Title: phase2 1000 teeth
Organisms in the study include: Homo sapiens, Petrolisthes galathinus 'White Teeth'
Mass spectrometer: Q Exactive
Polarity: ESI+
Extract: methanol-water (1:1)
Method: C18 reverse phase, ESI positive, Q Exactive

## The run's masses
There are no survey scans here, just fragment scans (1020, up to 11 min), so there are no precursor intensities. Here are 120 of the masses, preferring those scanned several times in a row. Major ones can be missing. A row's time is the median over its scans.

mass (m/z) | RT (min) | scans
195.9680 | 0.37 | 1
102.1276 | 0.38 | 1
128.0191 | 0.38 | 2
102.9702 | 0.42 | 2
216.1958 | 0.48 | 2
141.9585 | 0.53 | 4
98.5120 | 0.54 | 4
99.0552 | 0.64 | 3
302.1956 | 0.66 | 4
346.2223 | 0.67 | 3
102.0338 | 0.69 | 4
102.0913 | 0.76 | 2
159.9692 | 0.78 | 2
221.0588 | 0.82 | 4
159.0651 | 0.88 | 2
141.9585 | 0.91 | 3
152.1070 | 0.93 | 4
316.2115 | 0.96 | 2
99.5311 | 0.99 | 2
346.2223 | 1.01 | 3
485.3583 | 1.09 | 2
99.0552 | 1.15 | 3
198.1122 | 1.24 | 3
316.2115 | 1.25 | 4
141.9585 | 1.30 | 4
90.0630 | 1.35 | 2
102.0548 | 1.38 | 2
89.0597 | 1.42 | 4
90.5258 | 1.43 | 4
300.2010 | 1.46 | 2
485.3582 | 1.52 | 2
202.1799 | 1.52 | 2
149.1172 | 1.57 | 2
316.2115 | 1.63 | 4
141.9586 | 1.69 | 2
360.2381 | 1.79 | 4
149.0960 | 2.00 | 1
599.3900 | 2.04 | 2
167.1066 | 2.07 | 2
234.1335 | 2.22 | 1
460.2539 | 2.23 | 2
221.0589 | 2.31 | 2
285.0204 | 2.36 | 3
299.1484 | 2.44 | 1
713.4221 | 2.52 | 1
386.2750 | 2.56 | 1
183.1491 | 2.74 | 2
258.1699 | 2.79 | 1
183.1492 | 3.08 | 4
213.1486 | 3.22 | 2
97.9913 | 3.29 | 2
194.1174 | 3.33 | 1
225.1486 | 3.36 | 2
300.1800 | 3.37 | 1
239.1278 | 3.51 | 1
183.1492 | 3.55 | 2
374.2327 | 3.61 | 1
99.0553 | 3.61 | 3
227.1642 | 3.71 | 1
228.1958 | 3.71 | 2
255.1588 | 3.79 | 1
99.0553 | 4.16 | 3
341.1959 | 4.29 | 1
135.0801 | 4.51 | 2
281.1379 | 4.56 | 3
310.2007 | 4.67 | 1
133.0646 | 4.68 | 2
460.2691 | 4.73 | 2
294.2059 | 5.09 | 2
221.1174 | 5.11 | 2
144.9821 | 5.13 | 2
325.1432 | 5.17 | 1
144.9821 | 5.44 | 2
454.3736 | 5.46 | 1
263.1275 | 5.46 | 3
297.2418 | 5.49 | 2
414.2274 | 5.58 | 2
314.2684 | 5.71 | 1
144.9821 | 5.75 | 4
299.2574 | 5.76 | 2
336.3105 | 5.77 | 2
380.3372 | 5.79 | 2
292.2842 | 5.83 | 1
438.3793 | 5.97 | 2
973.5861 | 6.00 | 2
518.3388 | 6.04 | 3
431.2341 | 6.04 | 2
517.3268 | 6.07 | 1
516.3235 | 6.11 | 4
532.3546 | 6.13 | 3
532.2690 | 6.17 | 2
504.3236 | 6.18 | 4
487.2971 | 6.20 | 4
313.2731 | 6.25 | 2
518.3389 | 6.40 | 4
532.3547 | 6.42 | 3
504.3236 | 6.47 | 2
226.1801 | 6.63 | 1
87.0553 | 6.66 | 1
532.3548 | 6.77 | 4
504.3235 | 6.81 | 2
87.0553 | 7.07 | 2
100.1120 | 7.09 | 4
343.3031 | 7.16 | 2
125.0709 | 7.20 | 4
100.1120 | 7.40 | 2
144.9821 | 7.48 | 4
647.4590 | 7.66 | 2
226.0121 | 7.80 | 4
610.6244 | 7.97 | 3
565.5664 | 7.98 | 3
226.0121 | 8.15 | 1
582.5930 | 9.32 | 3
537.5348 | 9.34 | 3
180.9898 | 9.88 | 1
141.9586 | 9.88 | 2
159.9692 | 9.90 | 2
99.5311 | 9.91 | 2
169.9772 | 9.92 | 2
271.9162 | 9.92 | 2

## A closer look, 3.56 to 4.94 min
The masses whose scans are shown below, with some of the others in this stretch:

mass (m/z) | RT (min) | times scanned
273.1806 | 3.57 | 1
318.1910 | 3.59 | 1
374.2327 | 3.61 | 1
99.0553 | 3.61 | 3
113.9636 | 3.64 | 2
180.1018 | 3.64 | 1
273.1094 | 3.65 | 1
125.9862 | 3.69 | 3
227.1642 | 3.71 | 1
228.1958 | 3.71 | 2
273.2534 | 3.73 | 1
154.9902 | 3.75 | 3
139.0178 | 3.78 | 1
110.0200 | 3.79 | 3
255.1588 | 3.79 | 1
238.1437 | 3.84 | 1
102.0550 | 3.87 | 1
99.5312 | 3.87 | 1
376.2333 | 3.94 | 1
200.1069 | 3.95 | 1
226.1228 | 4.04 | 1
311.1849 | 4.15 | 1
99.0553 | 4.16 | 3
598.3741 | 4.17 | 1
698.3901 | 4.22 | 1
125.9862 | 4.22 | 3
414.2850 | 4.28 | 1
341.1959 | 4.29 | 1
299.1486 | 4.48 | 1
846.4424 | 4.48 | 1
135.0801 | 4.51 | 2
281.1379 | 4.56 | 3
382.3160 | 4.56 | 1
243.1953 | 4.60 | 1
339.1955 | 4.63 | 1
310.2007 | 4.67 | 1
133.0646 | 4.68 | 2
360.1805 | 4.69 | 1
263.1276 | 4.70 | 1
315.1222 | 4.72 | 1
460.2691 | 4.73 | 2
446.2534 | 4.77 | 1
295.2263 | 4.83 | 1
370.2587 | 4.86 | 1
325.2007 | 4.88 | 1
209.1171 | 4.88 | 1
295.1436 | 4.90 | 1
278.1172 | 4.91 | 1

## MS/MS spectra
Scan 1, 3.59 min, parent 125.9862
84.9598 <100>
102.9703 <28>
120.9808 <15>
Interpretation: Probably not a sample metabolite as such: calcium adduct ion, CaC3H4NO2+.

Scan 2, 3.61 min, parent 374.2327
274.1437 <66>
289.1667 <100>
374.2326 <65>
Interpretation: Tentative composition C22H32NO4+.
Annotated peaks:
- 274.1437 C16H20NO3+ (loss of C6H12O)
- 289.1667 C17H23NO3+•
- 374.2326 C22H32NO4+ precursor

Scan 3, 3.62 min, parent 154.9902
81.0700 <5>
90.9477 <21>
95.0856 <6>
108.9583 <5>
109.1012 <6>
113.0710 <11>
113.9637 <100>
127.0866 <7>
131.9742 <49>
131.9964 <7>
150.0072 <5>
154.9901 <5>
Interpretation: Likely inorganic or metal-containing ion.

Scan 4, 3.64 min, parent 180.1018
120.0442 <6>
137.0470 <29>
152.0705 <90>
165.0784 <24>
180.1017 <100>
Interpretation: Tentatively ethyl 4-(methylamino)benzoate, CCOC(=O)c1ccc(NC)cc1 (C10H13NO2, [M+H]+). Class: Benzene and substituted derivatives.
Annotated peaks:
- 120.0442 C7H6NO+ (loss of C3H8O)
- 137.0470 C7H7NO2+•
- 152.0705 C8H10NO2+ (loss of C2H4)
- 165.0784 C9H11NO2+•
- 180.1017 C10H14NO2+ precursor
Candidates for C10H13NO2 [M+H]+, with the chance of each:
- 0.54 ethyl 4-(methylamino)benzoate, CCOC(=O)c1ccc(NC)cc1
- 0.46 other

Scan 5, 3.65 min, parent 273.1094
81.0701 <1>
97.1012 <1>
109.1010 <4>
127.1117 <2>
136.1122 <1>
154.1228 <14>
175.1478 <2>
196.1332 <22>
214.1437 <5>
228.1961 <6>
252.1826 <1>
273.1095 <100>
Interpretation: Tentative composition C14H18NaO4+. A better scan would help confirm this.

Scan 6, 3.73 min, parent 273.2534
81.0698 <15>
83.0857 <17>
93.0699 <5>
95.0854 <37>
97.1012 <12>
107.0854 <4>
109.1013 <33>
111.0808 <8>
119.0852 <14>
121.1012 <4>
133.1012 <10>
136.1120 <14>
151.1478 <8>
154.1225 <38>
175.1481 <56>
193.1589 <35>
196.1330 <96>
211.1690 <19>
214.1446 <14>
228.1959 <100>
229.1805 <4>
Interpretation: Losses from the precursor: C2H7N to 228.1959. Fragments with one fitting formula: 151.1478 C11H19+, 97.1012 C7H13+, 95.0854 C7H11+, 83.0857 C6H11+, 81.0698 C6H9+.

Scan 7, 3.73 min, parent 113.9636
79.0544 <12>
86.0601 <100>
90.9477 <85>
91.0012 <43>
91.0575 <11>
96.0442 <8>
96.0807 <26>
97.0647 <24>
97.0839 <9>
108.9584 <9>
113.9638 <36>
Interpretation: Not annotated.

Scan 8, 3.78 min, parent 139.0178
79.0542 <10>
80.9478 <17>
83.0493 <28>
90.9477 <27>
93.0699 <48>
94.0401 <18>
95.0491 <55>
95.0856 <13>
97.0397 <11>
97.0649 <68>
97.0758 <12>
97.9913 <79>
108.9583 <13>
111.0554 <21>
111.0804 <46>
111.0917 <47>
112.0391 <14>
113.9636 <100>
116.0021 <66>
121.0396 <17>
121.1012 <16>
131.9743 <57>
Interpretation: No annotation.

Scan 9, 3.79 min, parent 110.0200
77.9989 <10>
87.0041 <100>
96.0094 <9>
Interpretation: Likely inorganic or metal-containing ion. A better scan would help confirm this.

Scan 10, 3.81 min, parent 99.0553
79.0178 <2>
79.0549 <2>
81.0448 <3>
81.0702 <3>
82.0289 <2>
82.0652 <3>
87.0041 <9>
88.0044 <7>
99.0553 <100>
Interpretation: C4H7N2O+; most likely C4H6N2O as [M+H]+. No structure assigned.

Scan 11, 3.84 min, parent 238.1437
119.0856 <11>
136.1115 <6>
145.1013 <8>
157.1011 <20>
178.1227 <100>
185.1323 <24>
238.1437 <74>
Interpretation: C13H20NO3+; most likely C13H19NO3 as [M+H]+. No structure assigned.
Annotated peaks:
- 119.0856 C9H11+ (loss of C4H9NO3)
- 136.1115 C9H14N+ (loss of C4H6O3)
- 145.1013 C11H13+ (loss of C2H7NO3)
- 157.1011 C12H13+
- 178.1227 C11H16NO+ (loss of C2H4O2)
- 238.1437 C13H20NO3+ precursor
Candidates for C13H19NO3 [M+H]+, with the chance of each:
- 0.09 CC(=O)OC1CCC23CCCN2C(=O)CC1C3
- 0.05 (11-oxo-1-azatricyclo[6.3.1.04,12]dodecan-6-yl) acetate, CC(=O)OC1CC2CCC(=O)N3CCC(C1)C23
- 0.03 COC(=O)C12CCCN3CCC(C(=O)CC1)C32
- 0.83 other

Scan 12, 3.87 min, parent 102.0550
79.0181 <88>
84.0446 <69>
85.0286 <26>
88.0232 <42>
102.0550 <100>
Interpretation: C4H8NO2+; most likely C4H7NO2 as [M+H]+. No structure assigned.

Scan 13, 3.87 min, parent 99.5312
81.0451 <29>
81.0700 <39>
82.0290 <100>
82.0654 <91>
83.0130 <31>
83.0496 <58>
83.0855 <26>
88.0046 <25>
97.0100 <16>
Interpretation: Not annotated.

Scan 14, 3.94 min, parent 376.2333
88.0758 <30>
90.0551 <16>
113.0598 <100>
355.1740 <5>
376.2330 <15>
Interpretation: Ion formula C18H34NO7+; adduct and structure open. Class: Carboxylic acids and derivatives. A better scan would help confirm this.
Annotated peaks:
- 113.0598 C6H9O2+
- 376.2330 C18H34NO7+ precursor

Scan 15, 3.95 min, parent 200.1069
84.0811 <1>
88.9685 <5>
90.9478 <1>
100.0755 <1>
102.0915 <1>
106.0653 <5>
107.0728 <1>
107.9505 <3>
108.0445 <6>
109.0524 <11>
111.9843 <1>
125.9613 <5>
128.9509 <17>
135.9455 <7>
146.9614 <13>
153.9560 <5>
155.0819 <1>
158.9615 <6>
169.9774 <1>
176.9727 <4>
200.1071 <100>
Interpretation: C13H14NO+; most likely C13H13NO as [M+H]+. No structure assigned.

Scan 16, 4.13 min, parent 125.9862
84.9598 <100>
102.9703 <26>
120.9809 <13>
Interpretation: Probably not a sample metabolite as such: calcium adduct ion, CaC3H4NO2+.

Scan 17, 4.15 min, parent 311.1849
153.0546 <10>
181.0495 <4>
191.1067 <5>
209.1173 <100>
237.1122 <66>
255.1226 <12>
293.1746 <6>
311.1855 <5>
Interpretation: Tentative composition C17H27O5+.
Annotated peaks:
- 153.0546 C8H9O3+ (loss of C9H18O2)
- 181.0495 C9H9O4+ (loss of C8H18O)
- 191.1067 C12H15O2+ (loss of C5H12O3)
- 209.1173 C12H17O3+ (loss of C5H10O2)
- 237.1122 C13H17O4+ (loss of C4H10O)
- 255.1226 C13H19O5+ (loss of C4H8)
- 293.1746 C17H25O4+ (loss of H2O)
- 311.1855 C17H27O5+ precursor

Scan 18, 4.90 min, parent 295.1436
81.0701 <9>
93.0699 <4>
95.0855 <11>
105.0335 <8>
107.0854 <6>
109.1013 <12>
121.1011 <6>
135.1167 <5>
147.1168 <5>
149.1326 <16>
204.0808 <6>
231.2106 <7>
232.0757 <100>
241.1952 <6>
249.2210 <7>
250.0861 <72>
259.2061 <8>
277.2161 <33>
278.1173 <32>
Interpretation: Tentatively Ethyl 2-cyano-3,3-diphenylacrylate, CCOC(=O)C(C#N)=C(c1ccccc1)c1ccccc1 (C18H15NO2, [M+NH4]+).
Annotated peaks:
- 81.0701 C6H9+
- 93.0699 C7H9+
- 95.0855 C7H11+
- 105.0335 C7H5O+ (loss of C11H14N2O)
- 107.0854 C8H11+ (loss of C10H8N2O2)
- 109.1013 C8H13+ (loss of C10H6N2O2)
- 121.1011 C9H13+ (loss of C9H6N2O2)
- 135.1167 C10H15+ (loss of C8H4N2O2)
- 147.1168 C11H15+ (loss of C7H4N2O2)
- 204.0808 C15H10N+ (loss of C3H9NO2)
- 232.0757 C16H10NO+
- 250.0861 C16H12NO2+ (loss of C2H7N)
- 278.1173 C18H16NO2+ (loss of NH3)
Candidates for C18H15NO2 [M+NH4]+, with the chance of each:
- 0.65 Ethyl 2-cyano-3,3-diphenylacrylate, CCOC(=O)C(C#N)=C(c1ccccc1)c1ccccc1
- 0.35 other

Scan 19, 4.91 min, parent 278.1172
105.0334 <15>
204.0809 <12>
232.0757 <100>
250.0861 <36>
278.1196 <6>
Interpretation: Appears at about the same time as scan 18, and together they fit one molecule, C18H15NO2, as [M+NH4]+ there and [M+H]+ here. So this ion is probably C18H16NO2+.
Annotated peaks:
- 105.0334 C7H5O+ (loss of C11H11NO)
- 204.0809 C15H10N+ (loss of C3H6O2)
- 232.0757 C16H10NO+ (loss of C2H6O)
- 250.0861 C16H12NO2+ (loss of C2H4)
- 278.1196 C18H16NO2+ precursor

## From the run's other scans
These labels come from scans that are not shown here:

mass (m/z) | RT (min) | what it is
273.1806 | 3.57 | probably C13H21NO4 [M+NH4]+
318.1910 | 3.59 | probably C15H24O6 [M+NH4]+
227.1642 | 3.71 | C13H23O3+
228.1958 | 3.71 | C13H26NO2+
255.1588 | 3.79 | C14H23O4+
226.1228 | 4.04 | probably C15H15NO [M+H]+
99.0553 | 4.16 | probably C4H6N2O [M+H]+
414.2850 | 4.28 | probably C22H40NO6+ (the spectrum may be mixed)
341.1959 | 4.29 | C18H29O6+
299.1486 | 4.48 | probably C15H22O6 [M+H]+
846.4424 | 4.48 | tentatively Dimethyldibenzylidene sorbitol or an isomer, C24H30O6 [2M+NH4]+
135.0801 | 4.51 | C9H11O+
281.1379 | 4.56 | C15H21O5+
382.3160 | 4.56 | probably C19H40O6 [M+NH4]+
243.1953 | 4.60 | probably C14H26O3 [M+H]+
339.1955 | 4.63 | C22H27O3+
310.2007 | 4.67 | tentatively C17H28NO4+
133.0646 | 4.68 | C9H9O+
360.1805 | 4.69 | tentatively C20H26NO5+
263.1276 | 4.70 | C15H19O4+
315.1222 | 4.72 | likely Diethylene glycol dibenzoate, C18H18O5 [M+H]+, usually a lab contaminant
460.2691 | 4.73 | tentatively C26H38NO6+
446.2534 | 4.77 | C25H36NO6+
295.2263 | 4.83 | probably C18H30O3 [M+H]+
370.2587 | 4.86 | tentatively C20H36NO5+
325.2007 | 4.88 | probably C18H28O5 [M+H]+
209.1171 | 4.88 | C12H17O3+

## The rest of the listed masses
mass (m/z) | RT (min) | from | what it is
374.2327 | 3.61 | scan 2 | tentatively C22H32NO4+
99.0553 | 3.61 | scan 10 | probably C4H6N2O [M+H]+
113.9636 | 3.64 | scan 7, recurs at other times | unassigned (perhaps background, or a peak's tail)
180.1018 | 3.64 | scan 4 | tentatively ethyl 4-(methylamino)benzoate, C10H13NO2 [M+H]+
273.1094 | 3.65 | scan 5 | tentatively C14H18NaO4+
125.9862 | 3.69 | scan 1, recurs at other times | probably a calcium adduct ion (perhaps background, or a peak's tail)
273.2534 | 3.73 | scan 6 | unassigned
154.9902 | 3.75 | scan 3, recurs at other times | probably an inorganic or metal-containing ion (perhaps background, or a peak's tail)
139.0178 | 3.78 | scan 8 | unassigned
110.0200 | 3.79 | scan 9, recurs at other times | probably an inorganic or metal-containing ion (perhaps background, or a peak's tail)
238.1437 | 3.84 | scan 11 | probably C13H19NO3 [M+H]+
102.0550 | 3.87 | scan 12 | probably C4H7NO2 [M+H]+
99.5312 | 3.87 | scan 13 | unassigned
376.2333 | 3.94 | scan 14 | probably C18H34NO7+
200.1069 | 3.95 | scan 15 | probably C13H13NO [M+H]+
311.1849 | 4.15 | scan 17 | tentatively C17H27O5+
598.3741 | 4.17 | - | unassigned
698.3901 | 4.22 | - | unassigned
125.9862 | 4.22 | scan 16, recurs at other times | probably a calcium adduct ion (perhaps background, or a peak's tail)
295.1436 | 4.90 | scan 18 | tentatively Ethyl 2-cyano-3,3-diphenylacrylate, C18H15NO2 [M+NH4]+
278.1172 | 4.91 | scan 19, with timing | probably [M+H]+ of the molecule that gives 295.1436 (tentatively Ethyl 2-cyano-3,3-diphenylacrylate)

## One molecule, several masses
- At 4.90 min, 2 masses probably come from one molecule, tentatively Ethyl 2-cyano-3,3-diphenylacrylate (C18H15NO2): 295.1436 [M+NH4]+ and 278.1172 [M+H]+.